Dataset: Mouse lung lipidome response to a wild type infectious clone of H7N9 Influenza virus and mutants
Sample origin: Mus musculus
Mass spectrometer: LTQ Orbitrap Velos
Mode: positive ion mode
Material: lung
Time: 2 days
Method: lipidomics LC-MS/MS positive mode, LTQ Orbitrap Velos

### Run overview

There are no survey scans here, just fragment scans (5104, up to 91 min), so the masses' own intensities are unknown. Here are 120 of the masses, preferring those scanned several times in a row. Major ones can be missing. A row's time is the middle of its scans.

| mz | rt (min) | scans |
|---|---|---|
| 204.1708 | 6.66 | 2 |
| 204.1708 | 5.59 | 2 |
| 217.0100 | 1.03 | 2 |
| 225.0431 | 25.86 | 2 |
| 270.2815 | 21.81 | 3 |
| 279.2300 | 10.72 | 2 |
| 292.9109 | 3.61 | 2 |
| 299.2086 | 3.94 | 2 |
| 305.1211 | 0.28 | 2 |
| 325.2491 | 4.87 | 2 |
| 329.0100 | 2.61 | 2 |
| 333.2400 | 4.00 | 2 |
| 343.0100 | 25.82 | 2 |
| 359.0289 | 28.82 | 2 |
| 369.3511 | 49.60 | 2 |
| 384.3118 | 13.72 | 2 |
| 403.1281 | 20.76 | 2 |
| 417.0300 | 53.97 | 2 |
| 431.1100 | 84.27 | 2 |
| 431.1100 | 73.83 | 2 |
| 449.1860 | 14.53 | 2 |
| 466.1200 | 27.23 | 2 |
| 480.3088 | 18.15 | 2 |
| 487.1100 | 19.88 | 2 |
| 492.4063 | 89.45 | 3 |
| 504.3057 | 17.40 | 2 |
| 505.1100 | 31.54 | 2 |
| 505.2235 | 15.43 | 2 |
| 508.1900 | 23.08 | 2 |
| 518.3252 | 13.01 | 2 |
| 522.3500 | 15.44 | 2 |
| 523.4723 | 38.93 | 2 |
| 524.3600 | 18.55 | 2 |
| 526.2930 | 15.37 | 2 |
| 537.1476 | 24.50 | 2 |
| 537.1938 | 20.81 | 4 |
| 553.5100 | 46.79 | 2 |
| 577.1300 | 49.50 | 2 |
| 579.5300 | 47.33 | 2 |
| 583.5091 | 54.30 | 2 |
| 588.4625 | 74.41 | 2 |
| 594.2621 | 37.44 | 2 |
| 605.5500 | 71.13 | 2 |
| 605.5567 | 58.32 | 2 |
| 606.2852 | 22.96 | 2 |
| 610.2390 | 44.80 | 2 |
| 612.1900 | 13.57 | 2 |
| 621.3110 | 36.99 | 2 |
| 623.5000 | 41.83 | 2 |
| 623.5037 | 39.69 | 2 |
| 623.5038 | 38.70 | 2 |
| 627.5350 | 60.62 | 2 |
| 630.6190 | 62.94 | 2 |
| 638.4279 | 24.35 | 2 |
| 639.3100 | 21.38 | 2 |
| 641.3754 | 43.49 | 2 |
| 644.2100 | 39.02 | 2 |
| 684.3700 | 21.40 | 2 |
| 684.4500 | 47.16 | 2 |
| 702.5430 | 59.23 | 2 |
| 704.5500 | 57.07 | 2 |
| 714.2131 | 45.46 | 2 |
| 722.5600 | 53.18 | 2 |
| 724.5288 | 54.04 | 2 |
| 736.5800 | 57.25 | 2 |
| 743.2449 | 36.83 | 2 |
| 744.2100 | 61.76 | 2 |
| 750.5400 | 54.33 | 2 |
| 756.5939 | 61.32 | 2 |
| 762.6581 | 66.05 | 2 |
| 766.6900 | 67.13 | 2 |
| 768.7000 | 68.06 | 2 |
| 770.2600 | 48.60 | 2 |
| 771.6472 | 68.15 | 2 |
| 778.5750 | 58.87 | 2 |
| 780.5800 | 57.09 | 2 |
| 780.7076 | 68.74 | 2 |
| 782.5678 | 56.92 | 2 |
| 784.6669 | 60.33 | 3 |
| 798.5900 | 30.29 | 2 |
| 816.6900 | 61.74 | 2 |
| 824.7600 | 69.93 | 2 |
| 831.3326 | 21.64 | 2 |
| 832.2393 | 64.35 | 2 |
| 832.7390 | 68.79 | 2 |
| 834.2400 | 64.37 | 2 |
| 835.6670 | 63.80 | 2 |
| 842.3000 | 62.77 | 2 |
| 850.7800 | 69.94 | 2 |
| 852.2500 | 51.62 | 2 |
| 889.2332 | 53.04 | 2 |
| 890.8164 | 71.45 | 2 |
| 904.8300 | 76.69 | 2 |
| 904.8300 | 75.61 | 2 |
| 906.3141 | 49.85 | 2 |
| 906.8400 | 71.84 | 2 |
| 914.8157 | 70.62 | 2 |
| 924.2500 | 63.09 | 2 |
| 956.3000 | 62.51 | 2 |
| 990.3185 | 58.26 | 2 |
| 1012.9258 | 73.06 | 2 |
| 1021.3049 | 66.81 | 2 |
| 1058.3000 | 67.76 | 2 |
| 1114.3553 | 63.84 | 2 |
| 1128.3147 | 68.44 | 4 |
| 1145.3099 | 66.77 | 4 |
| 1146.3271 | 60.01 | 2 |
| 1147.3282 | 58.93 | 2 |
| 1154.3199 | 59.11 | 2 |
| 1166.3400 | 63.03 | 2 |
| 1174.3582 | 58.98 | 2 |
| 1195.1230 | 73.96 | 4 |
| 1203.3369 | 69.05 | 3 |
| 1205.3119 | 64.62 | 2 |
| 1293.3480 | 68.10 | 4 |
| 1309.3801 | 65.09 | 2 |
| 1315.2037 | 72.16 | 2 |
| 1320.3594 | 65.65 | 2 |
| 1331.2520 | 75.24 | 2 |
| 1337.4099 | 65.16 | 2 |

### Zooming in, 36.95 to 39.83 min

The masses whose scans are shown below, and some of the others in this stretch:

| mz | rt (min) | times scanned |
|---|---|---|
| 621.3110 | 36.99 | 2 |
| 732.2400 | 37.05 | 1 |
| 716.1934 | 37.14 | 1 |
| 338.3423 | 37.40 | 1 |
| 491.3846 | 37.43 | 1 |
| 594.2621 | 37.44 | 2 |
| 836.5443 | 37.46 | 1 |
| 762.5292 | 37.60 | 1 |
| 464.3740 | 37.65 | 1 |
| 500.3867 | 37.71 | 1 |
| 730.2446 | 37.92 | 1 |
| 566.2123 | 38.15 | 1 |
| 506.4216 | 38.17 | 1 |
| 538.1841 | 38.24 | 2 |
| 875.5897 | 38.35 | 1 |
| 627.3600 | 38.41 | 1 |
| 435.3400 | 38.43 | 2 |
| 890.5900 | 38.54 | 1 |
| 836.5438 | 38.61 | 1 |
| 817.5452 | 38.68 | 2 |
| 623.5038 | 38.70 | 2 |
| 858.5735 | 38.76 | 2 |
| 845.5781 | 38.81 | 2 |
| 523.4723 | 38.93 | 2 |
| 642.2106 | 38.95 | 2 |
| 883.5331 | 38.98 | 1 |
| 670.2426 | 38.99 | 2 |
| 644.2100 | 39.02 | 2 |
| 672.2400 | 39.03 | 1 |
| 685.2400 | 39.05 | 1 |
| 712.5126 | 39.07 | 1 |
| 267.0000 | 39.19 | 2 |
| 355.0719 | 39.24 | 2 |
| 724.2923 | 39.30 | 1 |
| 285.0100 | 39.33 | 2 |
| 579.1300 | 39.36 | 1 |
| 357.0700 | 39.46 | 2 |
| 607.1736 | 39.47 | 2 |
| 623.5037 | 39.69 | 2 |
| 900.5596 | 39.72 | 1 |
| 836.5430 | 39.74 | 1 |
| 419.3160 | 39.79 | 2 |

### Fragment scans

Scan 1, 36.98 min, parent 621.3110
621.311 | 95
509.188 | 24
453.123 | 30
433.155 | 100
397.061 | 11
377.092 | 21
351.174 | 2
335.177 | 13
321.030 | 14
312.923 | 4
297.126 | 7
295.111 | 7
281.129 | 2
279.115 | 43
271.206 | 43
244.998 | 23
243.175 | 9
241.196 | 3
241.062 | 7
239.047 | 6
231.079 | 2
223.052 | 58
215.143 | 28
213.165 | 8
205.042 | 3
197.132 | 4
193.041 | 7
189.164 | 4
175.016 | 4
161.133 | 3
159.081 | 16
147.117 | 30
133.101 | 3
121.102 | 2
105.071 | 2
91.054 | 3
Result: Likely formula C33H50O7P2 ([M+H]+, ion C33H51O7P2+). (p = 0.94). Likely class: Benzene and substituted derivatives.
Peak formulas, by exact mass:
  147.117: C11H15+
  159.081: C11H11O+
  189.164: C14H21+
  213.165: C16H21+
  215.143: C15H19O+
  223.052: C11H12O3P+
  239.047: C11H12O4P+
  241.062: C11H14O4P+
  243.175: C17H23O+
  244.998: C5H11O7P2+
  271.206: C19H27O+
  279.115: C15H20O3P+
  297.126: C15H22O4P+
  321.030: C11H15O7P2+
  335.177: C19H28O3P+
  377.092: C15H23O7P2+
  397.061: C17H19O7P2+
  433.155: C19H31O7P2+
  453.123: C21H27O7P2+
  509.188: C25H35O7P2+
  621.311: precursor

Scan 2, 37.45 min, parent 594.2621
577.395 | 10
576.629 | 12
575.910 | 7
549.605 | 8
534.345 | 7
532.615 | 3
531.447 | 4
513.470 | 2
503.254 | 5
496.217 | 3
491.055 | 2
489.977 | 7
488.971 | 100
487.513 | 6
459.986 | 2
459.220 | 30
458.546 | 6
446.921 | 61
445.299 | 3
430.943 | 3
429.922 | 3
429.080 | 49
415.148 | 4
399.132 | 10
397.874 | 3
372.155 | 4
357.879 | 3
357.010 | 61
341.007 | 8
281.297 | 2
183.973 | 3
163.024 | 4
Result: Reads as siloxane background ion. A better scan would help confirm this. (p = 0.93)

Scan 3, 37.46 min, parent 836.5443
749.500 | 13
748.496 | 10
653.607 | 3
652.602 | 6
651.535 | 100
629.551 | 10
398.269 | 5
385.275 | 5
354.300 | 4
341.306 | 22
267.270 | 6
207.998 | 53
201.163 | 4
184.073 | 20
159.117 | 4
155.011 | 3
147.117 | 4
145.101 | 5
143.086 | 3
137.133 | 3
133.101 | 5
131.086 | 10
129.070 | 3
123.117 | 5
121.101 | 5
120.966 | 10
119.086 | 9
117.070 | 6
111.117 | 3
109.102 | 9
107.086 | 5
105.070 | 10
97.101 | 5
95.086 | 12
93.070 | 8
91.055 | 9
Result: Fragments are those of a phosphatidylserine. Mass fits PS 40:6, C46H78NO10P, as [M+H]+.
Peak formulas, by exact mass:
  91.055: C7H7+
  93.070: C7H9+
  95.086: C7H11+
  97.101: C7H13+
  105.070: C8H9+
  107.086: C8H11+
  109.102: C8H13+
  117.070: C9H9+
  119.086: C9H11+
  121.101: C9H13+
  123.117: C9H15+
  131.086: C10H11+
  133.101: C10H13+
  145.101: C11H13+
  267.270: C18H35O+
  341.306: C21H41O3+
  354.300: C21H40NO3+
  385.275: C25H37O3+
  629.551: C41H73O4+
  652.602: C44H78NO2+
  748.496: C42H71NO8P+ (loss of C4H8O2)

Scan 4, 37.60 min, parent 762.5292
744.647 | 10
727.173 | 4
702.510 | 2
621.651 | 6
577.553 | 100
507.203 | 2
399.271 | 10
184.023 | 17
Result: Tentative composition C40H77NO10P+. A better scan would help confirm this.

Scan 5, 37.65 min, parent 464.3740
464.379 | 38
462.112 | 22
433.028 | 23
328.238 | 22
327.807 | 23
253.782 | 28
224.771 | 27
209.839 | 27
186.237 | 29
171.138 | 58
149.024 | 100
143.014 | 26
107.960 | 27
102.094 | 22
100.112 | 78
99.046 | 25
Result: The ion is C28H50NO4+.

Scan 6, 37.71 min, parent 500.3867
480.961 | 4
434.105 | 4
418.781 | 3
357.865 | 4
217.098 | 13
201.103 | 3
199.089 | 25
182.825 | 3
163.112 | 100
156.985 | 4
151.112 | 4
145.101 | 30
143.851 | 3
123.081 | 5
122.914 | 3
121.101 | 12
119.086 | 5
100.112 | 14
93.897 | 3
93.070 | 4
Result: Small ions: 163.112 C11H15O+, 145.101 C11H13+, 121.101 C9H13+, 100.112 C6H14N+. Tentative formulas, best first: C28H55NO4P+, score 0.31.

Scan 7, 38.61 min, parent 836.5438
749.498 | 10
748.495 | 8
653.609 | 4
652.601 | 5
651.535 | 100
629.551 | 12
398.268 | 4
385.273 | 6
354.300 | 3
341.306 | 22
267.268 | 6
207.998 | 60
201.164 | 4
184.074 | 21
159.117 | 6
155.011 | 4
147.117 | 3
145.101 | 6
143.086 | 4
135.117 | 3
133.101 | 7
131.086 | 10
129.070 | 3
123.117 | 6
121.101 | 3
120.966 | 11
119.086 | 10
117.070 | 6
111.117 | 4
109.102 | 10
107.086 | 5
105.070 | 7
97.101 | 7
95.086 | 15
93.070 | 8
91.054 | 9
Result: Fragments are those of a phosphatidylserine. Mass fits PS 40:6, C46H78NO10P, as [M+H]+. Only the total of carbons and double bonds is known.
Peak formulas, by exact mass:
  91.054: C7H7+
  93.070: C7H9+
  95.086: C7H11+
  97.101: C7H13+
  105.070: C8H9+
  107.086: C8H11+
  109.102: C8H13+
  117.070: C9H9+
  119.086: C9H11+
  123.117: C9H15+
  131.086: C10H11+
  133.101: C10H13+
  145.101: C11H13+
  159.117: C12H15+
  267.268: C18H35O+
  341.306: C21H41O3+
  398.268: C18H41NO6P+
  629.551: C41H73O4+
  748.495: C42H71NO8P+ (loss of C4H8O2)

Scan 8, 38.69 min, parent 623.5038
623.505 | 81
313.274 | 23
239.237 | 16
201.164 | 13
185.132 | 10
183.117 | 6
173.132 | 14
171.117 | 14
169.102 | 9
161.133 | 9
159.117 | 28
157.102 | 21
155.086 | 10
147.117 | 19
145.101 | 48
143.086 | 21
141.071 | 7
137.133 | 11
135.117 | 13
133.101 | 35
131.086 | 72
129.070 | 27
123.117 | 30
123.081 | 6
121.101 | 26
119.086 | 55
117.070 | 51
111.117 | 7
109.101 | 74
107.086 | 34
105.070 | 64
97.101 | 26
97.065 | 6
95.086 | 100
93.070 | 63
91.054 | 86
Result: Likely formula C41H68O5 ([M+H-H2O]+, ion C41H67O4+). (p = 0.96). Likely class: Glycerolipids.
Peak formulas, by exact mass:
  91.054: C7H7+
  93.070: C7H9+
  95.086: C7H11+
  97.065: C6H9O+
  97.101: C7H13+
  105.070: C8H9+
  107.086: C8H11+
  109.101: C8H13+
  111.117: C8H15+
  117.070: C9H9+
  119.086: C9H11+
  121.101: C9H13+
  123.081: C8H11O+
  123.117: C9H15+
  129.070: C10H9+
  131.086: C10H11+
  133.101: C10H13+
  135.117: C10H15+
  137.133: C10H17+
  141.071: C11H9+
  143.086: C11H11+
  145.101: C11H13+
  147.117: C11H15+
  155.086: C12H11+
  157.102: C12H13+
  159.117: C12H15+
  161.133: C12H17+
  169.102: C13H13+
  171.117: C13H15+
  173.132: C13H17+
  183.117: C14H15+
  185.132: C14H17+
  201.164: C15H21+
  239.237: C16H31O+
  313.274: C19H37O3+
  623.505: precursor

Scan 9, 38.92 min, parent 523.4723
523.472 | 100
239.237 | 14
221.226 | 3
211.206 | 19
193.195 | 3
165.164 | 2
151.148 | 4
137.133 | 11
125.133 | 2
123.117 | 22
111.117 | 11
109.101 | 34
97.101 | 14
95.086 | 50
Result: The ion is C33H63O4+. (p = 0.96). Likely class: Glycerolipids.
Peak formulas, by exact mass:
  95.086: C7H11+
  97.101: C7H13+
  109.101: C8H13+
  111.117: C8H15+
  123.117: C9H15+
  137.133: C10H17+
  151.148: C11H19+
  193.195: C14H25+
  211.206: C14H27O+
  221.226: C16H29+
  239.237: C16H31O+
  523.472: precursor

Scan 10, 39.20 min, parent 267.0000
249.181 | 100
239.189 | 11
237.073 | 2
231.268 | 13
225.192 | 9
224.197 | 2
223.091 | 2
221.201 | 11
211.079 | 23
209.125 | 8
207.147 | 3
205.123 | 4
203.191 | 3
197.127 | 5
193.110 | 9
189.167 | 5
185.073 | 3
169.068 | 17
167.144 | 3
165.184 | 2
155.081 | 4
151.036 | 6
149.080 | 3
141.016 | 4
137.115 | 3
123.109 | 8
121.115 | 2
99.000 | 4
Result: Reads as inorganic or metal-containing ion. A better scan would help confirm this. (p = 0.77)

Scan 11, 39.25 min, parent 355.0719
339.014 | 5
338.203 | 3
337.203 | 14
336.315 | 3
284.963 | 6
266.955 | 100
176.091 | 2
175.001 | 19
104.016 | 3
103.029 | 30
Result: Reads as siloxane background ion. A better scan would help confirm this. (p = 0.93)

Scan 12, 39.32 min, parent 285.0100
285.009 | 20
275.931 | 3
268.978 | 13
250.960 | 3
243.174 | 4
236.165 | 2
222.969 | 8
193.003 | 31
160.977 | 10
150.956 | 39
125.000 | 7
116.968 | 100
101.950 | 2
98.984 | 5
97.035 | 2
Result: Reads as inorganic or metal-containing ion. (p = 0.80)

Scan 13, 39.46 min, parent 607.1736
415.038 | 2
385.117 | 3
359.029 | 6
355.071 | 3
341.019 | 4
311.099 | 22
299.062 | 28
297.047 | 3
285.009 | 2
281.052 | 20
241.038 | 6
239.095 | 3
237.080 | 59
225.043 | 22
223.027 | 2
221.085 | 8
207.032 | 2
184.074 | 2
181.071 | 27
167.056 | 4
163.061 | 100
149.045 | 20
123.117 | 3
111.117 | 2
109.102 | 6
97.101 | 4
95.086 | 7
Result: Small ions: 109.102 C8H13+, 95.086 C7H11+.

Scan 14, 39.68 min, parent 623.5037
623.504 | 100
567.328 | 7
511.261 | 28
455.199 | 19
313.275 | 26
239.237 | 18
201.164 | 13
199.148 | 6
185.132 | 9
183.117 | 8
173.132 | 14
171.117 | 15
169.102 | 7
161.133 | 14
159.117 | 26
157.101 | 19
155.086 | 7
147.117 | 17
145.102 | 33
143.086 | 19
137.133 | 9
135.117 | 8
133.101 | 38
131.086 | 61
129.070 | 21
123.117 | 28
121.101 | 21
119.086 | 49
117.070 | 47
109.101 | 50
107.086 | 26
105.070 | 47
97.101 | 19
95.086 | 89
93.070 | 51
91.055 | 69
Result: Likely formula C41H68O5 ([M+H-H2O]+, ion C41H67O4+). (p = 0.96). Likely class: Glycerolipids.
Peak formulas, by exact mass:
  91.055: C7H7+
  93.070: C7H9+
  95.086: C7H11+
  97.101: C7H13+
  105.070: C8H9+
  107.086: C8H11+
  109.101: C8H13+
  117.070: C9H9+
  119.086: C9H11+
  121.101: C9H13+
  123.117: C9H15+
  129.070: C10H9+
  131.086: C10H11+
  133.101: C10H13+
  135.117: C10H15+
  137.133: C10H17+
  143.086: C11H11+
  145.102: C11H13+
  147.117: C11H15+
  155.086: C12H11+
  157.101: C12H13+
  159.117: C12H15+
  161.133: C12H17+
  169.102: C13H13+
  171.117: C13H15+
  173.132: C13H17+
  183.117: C14H15+
  185.132: C14H17+
  199.148: C15H19+
  201.164: C15H21+
  239.237: C16H31O+
  313.275: C19H37O3+
  623.504: precursor

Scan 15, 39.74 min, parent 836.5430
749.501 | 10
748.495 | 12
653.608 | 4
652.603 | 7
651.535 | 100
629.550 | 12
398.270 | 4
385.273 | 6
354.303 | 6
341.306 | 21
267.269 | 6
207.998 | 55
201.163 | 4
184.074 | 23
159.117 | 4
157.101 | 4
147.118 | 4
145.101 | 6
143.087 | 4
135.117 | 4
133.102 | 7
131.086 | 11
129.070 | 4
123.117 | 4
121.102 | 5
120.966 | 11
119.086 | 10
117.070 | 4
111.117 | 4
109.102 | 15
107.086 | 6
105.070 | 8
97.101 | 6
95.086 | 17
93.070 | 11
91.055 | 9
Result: [M+H]+ of PS 40:6, C46H78NO10P (rule-based lipid annotation).
Peak formulas, by exact mass:
  91.055: C7H7+
  93.070: C7H9+
  95.086: C7H11+
  97.101: C7H13+
  105.070: C8H9+
  107.086: C8H11+
  109.102: C8H13+
  117.070: C9H9+
  119.086: C9H11+
  121.102: C9H13+
  123.117: C9H15+
  129.070: C10H9+
  131.086: C10H11+
  133.102: C10H13+
  135.117: C10H15+
  145.101: C11H13+
  147.118: C11H15+
  159.117: C12H15+
  267.269: C18H35O+
  341.306: C21H41O3+
  354.303: C21H40NO3+
  629.550: C41H73O4+
  652.603: C44H78NO2+
  748.495: C42H71NO8P+ (loss of C4H8O2)

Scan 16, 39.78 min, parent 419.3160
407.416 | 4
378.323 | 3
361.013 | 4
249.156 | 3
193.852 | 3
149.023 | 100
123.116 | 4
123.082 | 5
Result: Likely formula C26H42O4 ([M+H]+, ion C26H43O4+). (p = 0.77). Likely class: Benzene and substituted derivatives.
Structure candidates for C26H42O4 [M+H]+, most likely first:
  Diisononyl phthalate, CC(C)CCCCCCOC(=O)c1ccccc1C(=O)OCCCCCCC(C)C (0.29)
  Octyl decyl phthalate, CCCCCCCCCCOC(=O)c1ccccc1C(=O)OCCCCCCCC (0.05)
  2-O-(5-methylhexyl) 1-O-undecyl benzene-1,2-dicarboxylate, CCCCCCCCCCCOC(=O)c1ccccc1C(=O)OCCCCC(C)C (0.04)
  1-O-dodecyl 2-O-(4-methylpentyl) benzene-1,2-dicarboxylate, CCCCCCCCCCCCOC(=O)c1ccccc1C(=O)OCCCC(C)C (0.04)
  Dinonyl phthalate, CCCCCCCCCOC(=O)c1ccccc1C(=O)OCCCCCCCCC (0.04)
  not listed (0.54)
Peak formulas, by exact mass:
  123.082: C8H11O+
  149.023: C8H5O3+

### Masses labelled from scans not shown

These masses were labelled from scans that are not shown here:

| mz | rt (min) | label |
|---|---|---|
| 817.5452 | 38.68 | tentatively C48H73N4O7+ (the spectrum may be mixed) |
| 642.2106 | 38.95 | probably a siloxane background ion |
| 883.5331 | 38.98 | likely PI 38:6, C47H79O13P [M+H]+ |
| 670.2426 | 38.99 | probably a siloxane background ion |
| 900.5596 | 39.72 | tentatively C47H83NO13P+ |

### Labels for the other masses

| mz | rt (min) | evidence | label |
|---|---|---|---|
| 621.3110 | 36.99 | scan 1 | probably C33H50O7P2 [M+H]+ |
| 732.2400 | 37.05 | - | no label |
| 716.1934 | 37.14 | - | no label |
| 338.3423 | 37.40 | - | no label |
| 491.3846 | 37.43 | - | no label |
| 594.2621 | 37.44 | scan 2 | probably a siloxane background ion |
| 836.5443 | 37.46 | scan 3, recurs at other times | PS 40:6, C46H78NO10P [M+H]+ (perhaps background, or a peak's tail) |
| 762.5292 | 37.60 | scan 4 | tentatively C40H77NO10P+ |
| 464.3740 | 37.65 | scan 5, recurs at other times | probably C28H50NO4+ (perhaps background, or a peak's tail) |
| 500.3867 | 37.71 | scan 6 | no label |
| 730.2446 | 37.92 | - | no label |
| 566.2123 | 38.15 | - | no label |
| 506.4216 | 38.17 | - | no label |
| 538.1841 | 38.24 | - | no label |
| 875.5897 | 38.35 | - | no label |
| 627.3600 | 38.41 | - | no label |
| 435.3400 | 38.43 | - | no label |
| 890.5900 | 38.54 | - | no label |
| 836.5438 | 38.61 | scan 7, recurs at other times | PS 40:6, C46H78NO10P [M+H]+ (perhaps background, or a peak's tail) |
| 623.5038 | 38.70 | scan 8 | probably C41H68O5 [M+H-H2O]+ |
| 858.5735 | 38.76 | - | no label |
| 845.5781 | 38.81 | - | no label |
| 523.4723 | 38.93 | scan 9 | C33H63O4+ |
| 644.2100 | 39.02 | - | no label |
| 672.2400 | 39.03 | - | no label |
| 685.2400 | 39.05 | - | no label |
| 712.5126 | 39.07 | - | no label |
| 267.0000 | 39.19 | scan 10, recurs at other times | probably an inorganic or metal-containing ion (perhaps background, or a peak's tail) |
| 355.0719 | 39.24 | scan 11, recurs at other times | probably a siloxane background ion (perhaps background, or a peak's tail) |
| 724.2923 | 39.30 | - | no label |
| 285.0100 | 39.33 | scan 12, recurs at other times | probably an inorganic or metal-containing ion (perhaps background, or a peak's tail) |
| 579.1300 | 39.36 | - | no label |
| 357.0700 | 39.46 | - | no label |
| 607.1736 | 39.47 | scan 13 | no label |
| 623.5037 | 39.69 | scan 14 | probably C41H68O5 [M+H-H2O]+ |
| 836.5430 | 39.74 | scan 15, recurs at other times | PS 40:6, C46H78NO10P [M+H]+ (perhaps background, or a peak's tail) |
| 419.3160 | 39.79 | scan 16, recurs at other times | probably C26H42O4 [M+H]+ (perhaps background, or a peak's tail) |